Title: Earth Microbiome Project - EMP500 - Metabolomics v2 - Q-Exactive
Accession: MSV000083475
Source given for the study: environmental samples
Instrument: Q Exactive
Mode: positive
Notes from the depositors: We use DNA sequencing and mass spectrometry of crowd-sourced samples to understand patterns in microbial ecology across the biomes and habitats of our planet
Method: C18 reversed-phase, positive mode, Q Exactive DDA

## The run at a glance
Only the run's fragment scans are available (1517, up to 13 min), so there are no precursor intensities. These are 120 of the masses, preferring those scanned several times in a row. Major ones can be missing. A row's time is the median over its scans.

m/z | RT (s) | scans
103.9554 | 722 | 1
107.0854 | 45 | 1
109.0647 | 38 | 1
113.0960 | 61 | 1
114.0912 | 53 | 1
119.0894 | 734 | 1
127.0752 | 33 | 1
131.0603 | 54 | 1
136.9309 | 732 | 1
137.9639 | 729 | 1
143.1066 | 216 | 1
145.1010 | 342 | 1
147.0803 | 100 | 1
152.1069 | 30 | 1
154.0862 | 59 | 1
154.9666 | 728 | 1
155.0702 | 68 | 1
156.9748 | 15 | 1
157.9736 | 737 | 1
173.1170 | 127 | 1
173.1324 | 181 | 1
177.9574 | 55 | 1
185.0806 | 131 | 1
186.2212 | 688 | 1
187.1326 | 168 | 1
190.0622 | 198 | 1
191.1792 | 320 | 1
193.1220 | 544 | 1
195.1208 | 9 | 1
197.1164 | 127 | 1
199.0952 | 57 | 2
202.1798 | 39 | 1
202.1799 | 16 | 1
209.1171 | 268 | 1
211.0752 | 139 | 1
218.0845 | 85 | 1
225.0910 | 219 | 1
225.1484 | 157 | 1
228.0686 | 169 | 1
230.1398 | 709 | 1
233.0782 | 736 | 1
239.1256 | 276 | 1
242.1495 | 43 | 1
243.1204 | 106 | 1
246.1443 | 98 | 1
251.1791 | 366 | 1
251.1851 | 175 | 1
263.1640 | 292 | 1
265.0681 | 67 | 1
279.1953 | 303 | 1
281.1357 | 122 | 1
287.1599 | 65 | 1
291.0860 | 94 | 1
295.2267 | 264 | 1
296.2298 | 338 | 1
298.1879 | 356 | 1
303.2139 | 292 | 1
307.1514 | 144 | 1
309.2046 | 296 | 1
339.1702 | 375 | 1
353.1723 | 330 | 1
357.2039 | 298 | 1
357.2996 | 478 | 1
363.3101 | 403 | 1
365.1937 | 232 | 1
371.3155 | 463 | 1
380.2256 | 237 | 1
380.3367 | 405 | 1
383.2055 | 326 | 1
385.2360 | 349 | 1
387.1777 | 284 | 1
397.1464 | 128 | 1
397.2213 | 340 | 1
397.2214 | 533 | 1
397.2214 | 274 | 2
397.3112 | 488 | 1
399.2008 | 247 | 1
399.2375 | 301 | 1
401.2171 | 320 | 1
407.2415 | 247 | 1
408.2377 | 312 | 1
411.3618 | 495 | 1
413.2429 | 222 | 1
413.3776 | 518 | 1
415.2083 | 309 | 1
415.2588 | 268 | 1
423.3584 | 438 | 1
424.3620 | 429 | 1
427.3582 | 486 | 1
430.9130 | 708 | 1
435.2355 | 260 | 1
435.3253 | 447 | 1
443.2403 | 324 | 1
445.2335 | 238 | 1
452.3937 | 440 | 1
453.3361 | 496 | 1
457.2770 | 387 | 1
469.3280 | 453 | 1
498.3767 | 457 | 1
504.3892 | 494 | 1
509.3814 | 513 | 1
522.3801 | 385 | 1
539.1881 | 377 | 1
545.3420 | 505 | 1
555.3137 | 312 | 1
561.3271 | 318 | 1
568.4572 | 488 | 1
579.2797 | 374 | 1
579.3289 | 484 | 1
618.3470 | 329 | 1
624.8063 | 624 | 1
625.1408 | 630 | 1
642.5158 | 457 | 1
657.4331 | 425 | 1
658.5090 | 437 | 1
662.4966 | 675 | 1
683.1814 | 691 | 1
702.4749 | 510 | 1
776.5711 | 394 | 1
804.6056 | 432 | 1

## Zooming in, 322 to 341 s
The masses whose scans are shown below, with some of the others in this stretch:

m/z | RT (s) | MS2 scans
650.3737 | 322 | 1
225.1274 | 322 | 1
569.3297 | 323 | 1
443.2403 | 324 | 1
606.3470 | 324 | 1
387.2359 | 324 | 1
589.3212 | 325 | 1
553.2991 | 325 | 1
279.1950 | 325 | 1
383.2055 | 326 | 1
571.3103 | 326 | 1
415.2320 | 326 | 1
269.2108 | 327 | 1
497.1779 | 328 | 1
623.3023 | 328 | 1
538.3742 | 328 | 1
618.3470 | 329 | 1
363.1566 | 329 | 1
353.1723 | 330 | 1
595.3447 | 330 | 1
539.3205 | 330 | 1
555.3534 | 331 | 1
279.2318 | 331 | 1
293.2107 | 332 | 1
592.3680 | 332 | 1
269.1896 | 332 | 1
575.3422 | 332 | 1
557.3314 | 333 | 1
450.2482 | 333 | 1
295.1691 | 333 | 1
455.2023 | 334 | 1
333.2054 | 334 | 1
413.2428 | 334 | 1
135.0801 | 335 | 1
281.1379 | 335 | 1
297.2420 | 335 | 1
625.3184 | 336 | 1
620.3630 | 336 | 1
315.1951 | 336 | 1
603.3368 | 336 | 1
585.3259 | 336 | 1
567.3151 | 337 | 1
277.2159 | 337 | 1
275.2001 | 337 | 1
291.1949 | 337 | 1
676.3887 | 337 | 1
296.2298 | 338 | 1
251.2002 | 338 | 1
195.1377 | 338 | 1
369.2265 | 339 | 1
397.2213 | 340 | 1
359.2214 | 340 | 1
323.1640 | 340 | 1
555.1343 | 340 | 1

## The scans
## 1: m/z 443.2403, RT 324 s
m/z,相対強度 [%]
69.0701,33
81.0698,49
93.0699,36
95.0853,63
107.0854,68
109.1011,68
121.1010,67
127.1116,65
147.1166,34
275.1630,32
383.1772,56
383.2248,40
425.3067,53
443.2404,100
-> Peaks explained: 121.1010 C9H13+, 109.1011 C8H13+, 107.0854 C8H11+. Ion formula probably C24H36NaO6+. (p = 0.53)

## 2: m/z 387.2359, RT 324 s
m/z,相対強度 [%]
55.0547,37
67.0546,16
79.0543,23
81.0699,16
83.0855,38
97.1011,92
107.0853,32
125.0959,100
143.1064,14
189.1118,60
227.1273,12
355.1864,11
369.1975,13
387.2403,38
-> Assigned product ions: 189.1118 C9H17O4+, 125.0959 C8H13O+, 107.0853 C8H11+, 97.1011 C7H13+, 83.0855 C6H11+, 55.0547 C4H7+. Composition C20H35O7+; not identified further. (p = 1.00)

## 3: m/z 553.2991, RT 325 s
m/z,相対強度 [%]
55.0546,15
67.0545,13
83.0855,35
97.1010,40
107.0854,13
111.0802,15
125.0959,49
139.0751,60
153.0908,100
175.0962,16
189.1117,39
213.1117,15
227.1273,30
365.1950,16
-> Ion formula probably C29H45O10+. Another ion of the same compound would help confirm this. (p = 0.65)

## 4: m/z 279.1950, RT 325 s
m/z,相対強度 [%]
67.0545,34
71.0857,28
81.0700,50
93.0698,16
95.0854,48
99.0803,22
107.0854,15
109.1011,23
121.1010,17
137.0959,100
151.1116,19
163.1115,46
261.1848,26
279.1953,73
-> Assigned product ions: 163.1115 C11H15O+, 137.0959 C9H13O+, 95.0854 C7H11+, 81.0700 C6H9+. Composition C17H27O3+; not identified further. (p = 0.99)

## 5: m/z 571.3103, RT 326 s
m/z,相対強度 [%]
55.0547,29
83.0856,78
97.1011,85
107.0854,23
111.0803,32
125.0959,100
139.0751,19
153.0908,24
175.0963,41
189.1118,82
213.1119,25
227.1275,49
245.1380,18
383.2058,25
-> Assigned ions: 125.0959 C8H13O+, 97.1011 C7H13+. Ion C29H47O11+, likely [M+H]+ of C29H46O11; structure open. (p = 0.76)

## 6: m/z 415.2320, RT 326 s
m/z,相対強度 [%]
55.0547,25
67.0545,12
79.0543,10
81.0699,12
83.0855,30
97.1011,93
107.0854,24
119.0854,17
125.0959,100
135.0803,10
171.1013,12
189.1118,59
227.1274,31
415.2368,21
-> Assigned ions: 227.1274 C12H19O4+, 189.1118 C9H17O4+, 125.0959 C8H13O+, 97.1011 C7H13+. Composition C21H35O8+; not identified further. (p = 0.94)

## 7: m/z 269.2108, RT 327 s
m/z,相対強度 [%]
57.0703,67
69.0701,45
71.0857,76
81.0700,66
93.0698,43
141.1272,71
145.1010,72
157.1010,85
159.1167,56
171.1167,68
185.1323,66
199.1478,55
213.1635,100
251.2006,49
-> Precursor loses H2O to 251.2006. Peaks explained: 145.1010 C11H13+, 71.0857 C5H11+. Ion formula probably C16H29O3+. (p = 0.79)

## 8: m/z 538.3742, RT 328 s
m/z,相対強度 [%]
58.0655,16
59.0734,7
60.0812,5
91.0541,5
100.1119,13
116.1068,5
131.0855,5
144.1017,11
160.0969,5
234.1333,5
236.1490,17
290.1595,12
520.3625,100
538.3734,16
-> Precursor loses H2O to 520.3625. Ion formula probably C30H52NO7+. The call may need more than this one scan. (p = 0.58).
Structure candidates for C30H51NO7 [M+H]+, most likely first:
LDGCC 20:4, CCC=CCC=CCC=CCC=CCCCCCCC(=O)OCC(O)COC(OCC[N+](C)(C)C)C(=O)[O-] 19%
other 81%

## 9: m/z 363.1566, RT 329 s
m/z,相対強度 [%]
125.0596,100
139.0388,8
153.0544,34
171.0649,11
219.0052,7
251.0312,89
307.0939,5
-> Composition C21H24NaO4+; not identified further. Another ion of the same compound would help confirm this. (p = 0.94)

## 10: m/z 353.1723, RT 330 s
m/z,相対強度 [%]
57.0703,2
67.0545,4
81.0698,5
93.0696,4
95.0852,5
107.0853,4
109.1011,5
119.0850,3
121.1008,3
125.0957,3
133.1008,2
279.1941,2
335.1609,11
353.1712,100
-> Composition C20H26NaO4+; not identified further. Another ion of the same compound would help confirm this. (p = 0.93)

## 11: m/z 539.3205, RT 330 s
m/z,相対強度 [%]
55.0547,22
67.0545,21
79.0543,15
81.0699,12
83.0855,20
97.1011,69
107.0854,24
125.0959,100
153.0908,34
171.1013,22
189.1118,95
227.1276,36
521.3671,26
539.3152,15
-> Ion formula probably C29H47O9+. Another ion of the same compound would help confirm this. (p = 0.84)

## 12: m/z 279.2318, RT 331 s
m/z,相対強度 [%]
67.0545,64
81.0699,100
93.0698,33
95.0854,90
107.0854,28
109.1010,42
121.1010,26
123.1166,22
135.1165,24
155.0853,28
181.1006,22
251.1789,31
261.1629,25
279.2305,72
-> Composition C18H31O2+; not identified further. (p = 1.00) Class: Fatty Acyls.

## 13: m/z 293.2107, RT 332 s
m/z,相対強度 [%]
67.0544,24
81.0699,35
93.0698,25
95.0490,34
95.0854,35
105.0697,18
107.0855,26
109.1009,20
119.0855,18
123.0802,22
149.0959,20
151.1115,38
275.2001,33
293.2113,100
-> Peaks explained: 151.1115 C10H15O+, 95.0854 C7H11+, 95.0490 C6H7O+, 81.0699 C6H9+. Composition C18H29O3+; not identified further. (p = 1.00)

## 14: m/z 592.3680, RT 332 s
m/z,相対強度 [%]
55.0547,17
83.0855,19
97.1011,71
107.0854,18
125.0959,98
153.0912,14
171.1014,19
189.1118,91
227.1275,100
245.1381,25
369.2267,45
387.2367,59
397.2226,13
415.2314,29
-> Fragments: 227.1275 C12H19O4+, 189.1118 C9H17O4+, 125.0959 C8H13O+. Ion C29H54NO11+, likely [M+NH4]+ of C29H50O11; structure open. (p = 1.00)

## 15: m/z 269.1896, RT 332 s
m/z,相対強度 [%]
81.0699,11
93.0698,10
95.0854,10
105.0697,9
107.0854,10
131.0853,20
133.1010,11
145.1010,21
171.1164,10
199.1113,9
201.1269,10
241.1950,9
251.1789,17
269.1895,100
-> Fragment formulas: 145.1010 C11H13+, 131.0853 C10H11+. Composition C19H25O+; not identified further. (p = 1.00)

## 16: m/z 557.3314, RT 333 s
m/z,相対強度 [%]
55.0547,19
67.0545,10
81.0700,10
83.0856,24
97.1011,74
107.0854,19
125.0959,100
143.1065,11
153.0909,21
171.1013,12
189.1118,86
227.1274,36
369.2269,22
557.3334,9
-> Comes out with scan 14, and together they fit one molecule, C29H50O11, as [M+NH4]+ there and [M+H-H2O]+ here. That would make the ion C29H49O10+.

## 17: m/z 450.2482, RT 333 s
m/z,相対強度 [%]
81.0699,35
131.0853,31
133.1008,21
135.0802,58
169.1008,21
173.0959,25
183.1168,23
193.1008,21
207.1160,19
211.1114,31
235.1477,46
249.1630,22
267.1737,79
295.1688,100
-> Fragment formulas: 267.1737 C19H23O+, 235.1477 C18H19+, 211.1114 C15H15O+, 135.0802 C9H11O+, 131.0853 C10H11+, 81.0699 C6H9+. Ion C24H36NO7+, likely [M+NH4]+ of C24H32O7; structure open. (p = 1.00)

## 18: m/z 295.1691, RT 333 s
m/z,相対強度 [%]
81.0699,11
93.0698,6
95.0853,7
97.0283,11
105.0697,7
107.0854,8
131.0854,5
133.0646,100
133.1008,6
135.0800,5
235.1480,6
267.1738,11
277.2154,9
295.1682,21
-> Peaks explained: 267.1738 C19H23O+, 133.0646 C9H9O+, 97.0283 C5H5O2+, 81.0699 C6H9+. Composition C20H23O2+; not identified further. (p = 0.99)

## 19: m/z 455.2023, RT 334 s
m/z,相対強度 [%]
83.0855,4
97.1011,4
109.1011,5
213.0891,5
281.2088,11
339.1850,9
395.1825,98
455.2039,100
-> Comes out with scan 17, and together they fit one molecule, C24H32O7, as [M+NH4]+ there and [M+Na]+ here. The ion is then C24H32NaO7+.

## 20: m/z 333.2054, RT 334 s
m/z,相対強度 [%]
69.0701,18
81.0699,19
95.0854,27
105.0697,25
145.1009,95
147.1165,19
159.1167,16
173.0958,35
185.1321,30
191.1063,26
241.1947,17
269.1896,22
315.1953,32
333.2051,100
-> Fragments: 173.0958 C12H13O+, 145.1009 C11H13+. Composition C20H29O4+; not identified further. (p = 1.00)

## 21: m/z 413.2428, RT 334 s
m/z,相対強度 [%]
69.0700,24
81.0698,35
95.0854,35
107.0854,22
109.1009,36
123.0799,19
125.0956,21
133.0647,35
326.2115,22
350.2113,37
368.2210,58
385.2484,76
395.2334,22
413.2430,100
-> Peaks explained: 385.2484 C23H33N2O3+, 368.2210 C23H30NO3+, 350.2113 C23H28NO2+. Ion formula probably C24H33N2O4+. (p = 0.90)

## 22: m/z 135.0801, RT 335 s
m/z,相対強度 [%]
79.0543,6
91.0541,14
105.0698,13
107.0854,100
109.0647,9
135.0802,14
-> Assigned ions: 107.0854 C8H11+, 91.0541 C7H7+. Composition C9H11O+; not identified further. (p = 1.00)

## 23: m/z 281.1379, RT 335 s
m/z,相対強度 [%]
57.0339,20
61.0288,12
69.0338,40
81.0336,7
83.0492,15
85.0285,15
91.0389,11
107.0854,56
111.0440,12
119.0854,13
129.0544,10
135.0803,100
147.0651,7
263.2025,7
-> Peaks explained: 135.0803 C9H11O+, 107.0854 C8H11+. Composition C15H21O5+; not identified further. (p = 1.00).
Structure candidates for C15H22O6 [M+H-H2O]+, most likely first:
Cc1ccc(C2OC(CO)C(O)C(C(O)CO)O2)cc1C 27%
Cc1ccc(C2OCC(O)C(C(O)C(O)CO)O2)cc1C 9%
Cc1ccc(C2OCC(O)C(C(O)C(O)CO)O2)c(C)c1 7%
other 57%

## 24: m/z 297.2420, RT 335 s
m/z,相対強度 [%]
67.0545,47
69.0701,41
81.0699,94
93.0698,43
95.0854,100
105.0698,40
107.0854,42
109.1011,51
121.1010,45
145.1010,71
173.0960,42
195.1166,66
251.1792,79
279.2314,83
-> Fragments: 279.2314 C18H31O2+, 145.1010 C11H13+, 109.1011 C8H13+, 95.0854 C7H11+, 81.0699 C6H9+, 67.0545 C5H7+. Composition C18H33O3+; not identified further. (p = 0.92)

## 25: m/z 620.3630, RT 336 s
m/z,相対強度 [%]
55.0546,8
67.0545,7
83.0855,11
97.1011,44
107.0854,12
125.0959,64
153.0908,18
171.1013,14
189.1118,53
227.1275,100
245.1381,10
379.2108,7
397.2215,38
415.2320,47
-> Assigned ions: 415.2320 C21H35O8+, 227.1275 C12H19O4+, 189.1118 C9H17O4+, 125.0959 C8H13O+. Ion formula probably C30H54NO12+.

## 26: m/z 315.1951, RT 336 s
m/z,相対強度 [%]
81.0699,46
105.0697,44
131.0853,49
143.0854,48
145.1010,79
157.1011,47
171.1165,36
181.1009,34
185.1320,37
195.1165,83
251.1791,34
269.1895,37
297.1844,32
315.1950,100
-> Assigned product ions: 195.1165 C15H15+, 145.1010 C11H13+, 131.0853 C10H11+. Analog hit: 7-hydroxy-1,4a-dimethyl-9-oxo-7-propan-2-yl-2,3,4,4b,5,6,10,10a-octahydrophenanthrene-1-carboxylic acid | CC(C)C1(O)C=C2C(=O)CC3C(C)(C(=O)O)CCCC3(C)C2CC1 | [M+H-H2O]+ | delta -2.0157 | -H2. Ion formula C20H27O3+. The link is tentative.

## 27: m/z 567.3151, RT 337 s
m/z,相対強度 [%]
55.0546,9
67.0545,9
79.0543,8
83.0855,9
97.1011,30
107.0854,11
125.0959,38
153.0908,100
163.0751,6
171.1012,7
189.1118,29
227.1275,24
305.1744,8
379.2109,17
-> Ion formula probably C30H47O10+. Another ion of the same compound would help confirm this. (p = 0.83)

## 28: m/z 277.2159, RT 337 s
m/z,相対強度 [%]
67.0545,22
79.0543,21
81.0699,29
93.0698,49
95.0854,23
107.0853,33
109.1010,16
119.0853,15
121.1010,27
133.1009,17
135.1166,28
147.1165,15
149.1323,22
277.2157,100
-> Fragments: 107.0853 C8H11+, 93.0698 C7H9+. Composition C18H29O2+; not identified further. (p = 1.00)

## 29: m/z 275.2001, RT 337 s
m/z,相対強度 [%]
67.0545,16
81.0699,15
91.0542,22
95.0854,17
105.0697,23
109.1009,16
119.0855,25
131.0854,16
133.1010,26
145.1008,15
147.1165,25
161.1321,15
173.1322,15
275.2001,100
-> Fragments: 147.1165 C11H15+, 133.1010 C10H13+, 119.0855 C9H11+, 105.0697 C8H9+. Composition C18H27O2+; not identified further. (p = 1.00) Class: Fatty Acyls.

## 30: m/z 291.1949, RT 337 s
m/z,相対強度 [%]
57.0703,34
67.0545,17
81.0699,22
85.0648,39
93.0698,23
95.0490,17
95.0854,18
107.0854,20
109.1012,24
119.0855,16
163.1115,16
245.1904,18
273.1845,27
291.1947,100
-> Fragment formulas: 273.1845 C18H25O2+, 109.1012 C8H13+, 85.0648 C5H9O+, 57.0703 C4H9+. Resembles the [M+H]+ spectrum of FA 18:4 (m/z 277.2162); the precursor differs by +O -H2. Ion C18H27O3+, neutral C18H26O3. Treat the relationship as a lead only.

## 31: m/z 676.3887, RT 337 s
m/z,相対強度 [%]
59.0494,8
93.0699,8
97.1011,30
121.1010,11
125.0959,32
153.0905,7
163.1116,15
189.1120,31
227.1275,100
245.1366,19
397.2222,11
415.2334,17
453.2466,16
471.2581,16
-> By mass alone: 163.1116 C11H15O+, 125.0959 C8H13O+, 121.1010 C9H13+, 97.1011 C7H13+, 59.0494 C3H7O+. Ranked ion formulas (unconfirmed): C33H58NO13+ 0.47.

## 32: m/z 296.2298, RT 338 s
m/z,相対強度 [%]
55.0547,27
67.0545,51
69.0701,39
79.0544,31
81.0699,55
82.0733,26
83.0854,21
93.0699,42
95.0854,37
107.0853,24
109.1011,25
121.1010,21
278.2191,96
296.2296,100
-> Precursor loses H2O to 278.2191. Composition C18H31O3+; not identified further. What was isolated is the M+1 isotope of that ion. (p = 0.97)

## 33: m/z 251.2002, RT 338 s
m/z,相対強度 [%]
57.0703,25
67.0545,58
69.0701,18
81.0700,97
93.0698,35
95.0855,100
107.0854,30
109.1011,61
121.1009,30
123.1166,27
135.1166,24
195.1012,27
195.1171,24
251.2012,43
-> Composition C16H27O2+; not identified further. (p = 1.00)

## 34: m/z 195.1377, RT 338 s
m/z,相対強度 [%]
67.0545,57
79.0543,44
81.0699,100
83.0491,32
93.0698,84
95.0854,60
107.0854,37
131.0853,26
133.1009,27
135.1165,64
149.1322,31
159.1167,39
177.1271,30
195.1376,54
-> Composition C12H19O2+; not identified further. (p = 1.00)

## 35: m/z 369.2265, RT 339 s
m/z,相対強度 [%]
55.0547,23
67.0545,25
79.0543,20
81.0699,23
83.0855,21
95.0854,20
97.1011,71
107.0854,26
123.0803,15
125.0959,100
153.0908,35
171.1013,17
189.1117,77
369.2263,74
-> Peaks explained: 189.1117 C9H17O4+, 125.0959 C8H13O+. Composition C20H33O6+; not identified further. (p = 0.98)

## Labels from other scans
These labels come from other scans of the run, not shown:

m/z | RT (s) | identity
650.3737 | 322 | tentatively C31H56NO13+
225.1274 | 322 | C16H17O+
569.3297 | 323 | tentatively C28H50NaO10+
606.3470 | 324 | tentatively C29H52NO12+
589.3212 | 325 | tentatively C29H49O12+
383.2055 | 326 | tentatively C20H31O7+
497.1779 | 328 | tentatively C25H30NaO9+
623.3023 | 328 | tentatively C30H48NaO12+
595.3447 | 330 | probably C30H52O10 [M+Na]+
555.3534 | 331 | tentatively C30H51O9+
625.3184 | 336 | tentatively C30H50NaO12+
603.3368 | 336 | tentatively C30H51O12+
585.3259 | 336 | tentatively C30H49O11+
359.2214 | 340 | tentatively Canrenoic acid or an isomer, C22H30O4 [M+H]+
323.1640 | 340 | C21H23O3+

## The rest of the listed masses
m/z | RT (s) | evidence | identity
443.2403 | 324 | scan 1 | tentatively C24H36NaO6+
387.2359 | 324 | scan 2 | C20H35O7+
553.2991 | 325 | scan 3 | tentatively C29H45O10+
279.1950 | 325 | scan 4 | C17H27O3+
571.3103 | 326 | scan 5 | probably C29H46O11 [M+H]+
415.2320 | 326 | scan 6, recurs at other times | C21H35O8+ (perhaps background, or a peak's tail)
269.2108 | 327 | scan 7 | tentatively C16H29O3+
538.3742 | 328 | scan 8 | tentatively C30H52NO7+
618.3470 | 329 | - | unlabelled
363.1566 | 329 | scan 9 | probably C21H24NaO4+
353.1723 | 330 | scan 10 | probably C20H26NaO4+
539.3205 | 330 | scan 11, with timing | probably [M+H-2H2O]+ of the molecule that gives 592.3680 (C29H50O11)
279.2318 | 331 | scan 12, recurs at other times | C18H31O2+ (perhaps background, or a peak's tail)
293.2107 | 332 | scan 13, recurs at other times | C18H29O3+ (perhaps background, or a peak's tail)
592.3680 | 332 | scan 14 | probably C29H50O11 [M+NH4]+
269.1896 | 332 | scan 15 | C19H25O+
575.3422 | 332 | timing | probably [M+H]+ of the molecule that gives 592.3680 (C29H50O11)
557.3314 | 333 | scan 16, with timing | probably [M+H-H2O]+ of the molecule that gives 592.3680 (C29H50O11)
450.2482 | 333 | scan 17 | probably C24H32O7 [M+NH4]+
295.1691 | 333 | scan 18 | C20H23O2+
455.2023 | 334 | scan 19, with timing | probably [M+Na]+ of the molecule that gives 450.2482 (C24H32O7)
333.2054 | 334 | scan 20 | C20H29O4+
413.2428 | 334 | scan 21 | tentatively C24H33N2O4+
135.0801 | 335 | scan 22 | C9H11O+
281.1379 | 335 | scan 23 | C15H21O5+
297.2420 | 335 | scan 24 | C18H33O3+
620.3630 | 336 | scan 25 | tentatively C30H54NO12+
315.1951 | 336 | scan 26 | C20H27O3+
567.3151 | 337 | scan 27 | tentatively C30H47O10+
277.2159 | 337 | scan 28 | C18H29O2+
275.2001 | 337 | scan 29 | C18H27O2+
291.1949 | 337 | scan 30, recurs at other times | probably C18H26O3 [M+H]+ (perhaps background, or a peak's tail)
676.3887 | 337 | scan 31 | unlabelled
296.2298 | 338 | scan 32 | perhaps an isotope peak of C18H31O3+
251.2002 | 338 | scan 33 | C16H27O2+
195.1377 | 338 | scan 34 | C12H19O2+
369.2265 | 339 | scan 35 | C20H33O6+
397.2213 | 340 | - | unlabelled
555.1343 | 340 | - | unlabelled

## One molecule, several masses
- At 332 s, 4 masses probably come from one molecule, C29H50O11: 592.3680 [M+NH4]+, 575.3422 [M+H]+, 557.3314 [M+H-H2O]+ and 539.3205 [M+H-2H2O]+.
- At 333 s, 2 masses probably come from one molecule, C24H32O7: 450.2482 [M+NH4]+ and 455.2023 [M+Na]+.